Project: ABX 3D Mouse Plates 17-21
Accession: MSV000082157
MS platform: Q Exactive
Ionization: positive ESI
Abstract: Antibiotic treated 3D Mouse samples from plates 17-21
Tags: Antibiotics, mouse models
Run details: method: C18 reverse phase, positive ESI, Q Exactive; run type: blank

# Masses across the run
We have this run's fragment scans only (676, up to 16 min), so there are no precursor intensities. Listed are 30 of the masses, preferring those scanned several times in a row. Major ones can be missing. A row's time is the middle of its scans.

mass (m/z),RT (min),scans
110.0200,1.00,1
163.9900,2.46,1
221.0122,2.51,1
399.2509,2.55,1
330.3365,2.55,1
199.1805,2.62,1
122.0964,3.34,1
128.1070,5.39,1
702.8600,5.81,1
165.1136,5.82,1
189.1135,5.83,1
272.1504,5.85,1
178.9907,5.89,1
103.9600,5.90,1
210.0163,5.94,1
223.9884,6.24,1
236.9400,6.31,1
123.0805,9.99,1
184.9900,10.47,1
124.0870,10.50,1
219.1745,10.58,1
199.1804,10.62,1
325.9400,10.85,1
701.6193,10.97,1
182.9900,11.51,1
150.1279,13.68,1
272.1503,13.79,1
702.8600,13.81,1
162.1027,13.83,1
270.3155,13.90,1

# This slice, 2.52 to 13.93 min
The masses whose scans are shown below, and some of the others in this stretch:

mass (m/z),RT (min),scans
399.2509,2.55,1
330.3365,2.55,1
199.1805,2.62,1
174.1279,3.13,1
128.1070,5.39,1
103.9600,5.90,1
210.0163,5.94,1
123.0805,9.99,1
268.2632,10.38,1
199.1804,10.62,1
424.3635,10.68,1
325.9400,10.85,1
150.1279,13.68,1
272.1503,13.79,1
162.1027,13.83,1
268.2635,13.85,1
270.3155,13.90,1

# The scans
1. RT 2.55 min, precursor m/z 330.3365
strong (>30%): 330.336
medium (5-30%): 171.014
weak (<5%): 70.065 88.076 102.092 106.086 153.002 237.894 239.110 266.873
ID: The ion is C20H44NO2+.

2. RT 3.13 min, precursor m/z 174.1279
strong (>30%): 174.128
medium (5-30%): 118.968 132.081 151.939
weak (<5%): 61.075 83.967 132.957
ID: C12H16N+; most likely C12H15N as [M+H]+. No structure assigned.

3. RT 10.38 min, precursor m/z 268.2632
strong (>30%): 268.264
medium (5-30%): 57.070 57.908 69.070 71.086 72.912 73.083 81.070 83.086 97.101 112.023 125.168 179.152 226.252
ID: The ion is C17H34NO+.

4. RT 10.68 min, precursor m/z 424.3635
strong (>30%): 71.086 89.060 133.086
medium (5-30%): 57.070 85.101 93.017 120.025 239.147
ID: [M+NH4]+ of C22H46O6; a weak lead is Laureth-5, CCCCCCCCCCCCOCCOCCOCCOCCOCCO or something close to it. Likely class: Organooxygen compounds.
Peaks:
85.101 C6H13+
71.086 C5H11+
57.070 C4H9+

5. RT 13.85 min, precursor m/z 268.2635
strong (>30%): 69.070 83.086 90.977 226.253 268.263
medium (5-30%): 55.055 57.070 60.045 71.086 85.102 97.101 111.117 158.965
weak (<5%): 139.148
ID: Tentative composition C17H34NO+.
Peaks:
268.263 precursor
226.253 C15H32N+ loss of C2H2O
139.148 C10H19+ loss of C7H15NO
111.117 C8H15+ loss of C9H19NO
97.101 C7H13+ loss of C10H21NO
85.102 C6H13+ loss of C11H21NO
83.086 C6H11+ loss of C11H23NO
71.086 C5H11+ loss of C12H23NO
69.070 C5H9+ loss of C12H25NO
60.045 C2H6NO+
57.070 C4H9+
55.055 C4H7+

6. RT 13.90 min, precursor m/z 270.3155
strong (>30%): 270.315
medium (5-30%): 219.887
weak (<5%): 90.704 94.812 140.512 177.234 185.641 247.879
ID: Tentative composition C18H40N+. A better scan would help confirm this.

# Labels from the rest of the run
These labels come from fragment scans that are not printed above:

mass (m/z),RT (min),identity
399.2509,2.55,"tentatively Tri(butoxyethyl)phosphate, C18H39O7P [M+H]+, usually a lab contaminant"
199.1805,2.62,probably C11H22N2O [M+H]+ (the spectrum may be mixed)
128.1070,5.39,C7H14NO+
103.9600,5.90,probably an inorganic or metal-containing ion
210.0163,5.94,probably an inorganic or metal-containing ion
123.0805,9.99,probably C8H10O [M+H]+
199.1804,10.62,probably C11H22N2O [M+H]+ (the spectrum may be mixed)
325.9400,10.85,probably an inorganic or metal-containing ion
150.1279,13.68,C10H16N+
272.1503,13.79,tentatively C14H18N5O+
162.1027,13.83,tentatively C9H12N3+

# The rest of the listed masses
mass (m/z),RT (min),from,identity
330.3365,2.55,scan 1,probably C20H44NO2+
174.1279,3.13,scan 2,probably C12H15N [M+H]+
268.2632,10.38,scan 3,probably C17H34NO+
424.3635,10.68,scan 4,"tentatively Laureth-5 or an isomer, C22H46O6 [M+NH4]+, usually a lab contaminant"
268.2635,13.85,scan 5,tentatively C17H34NO+
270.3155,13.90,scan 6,tentatively C18H40N+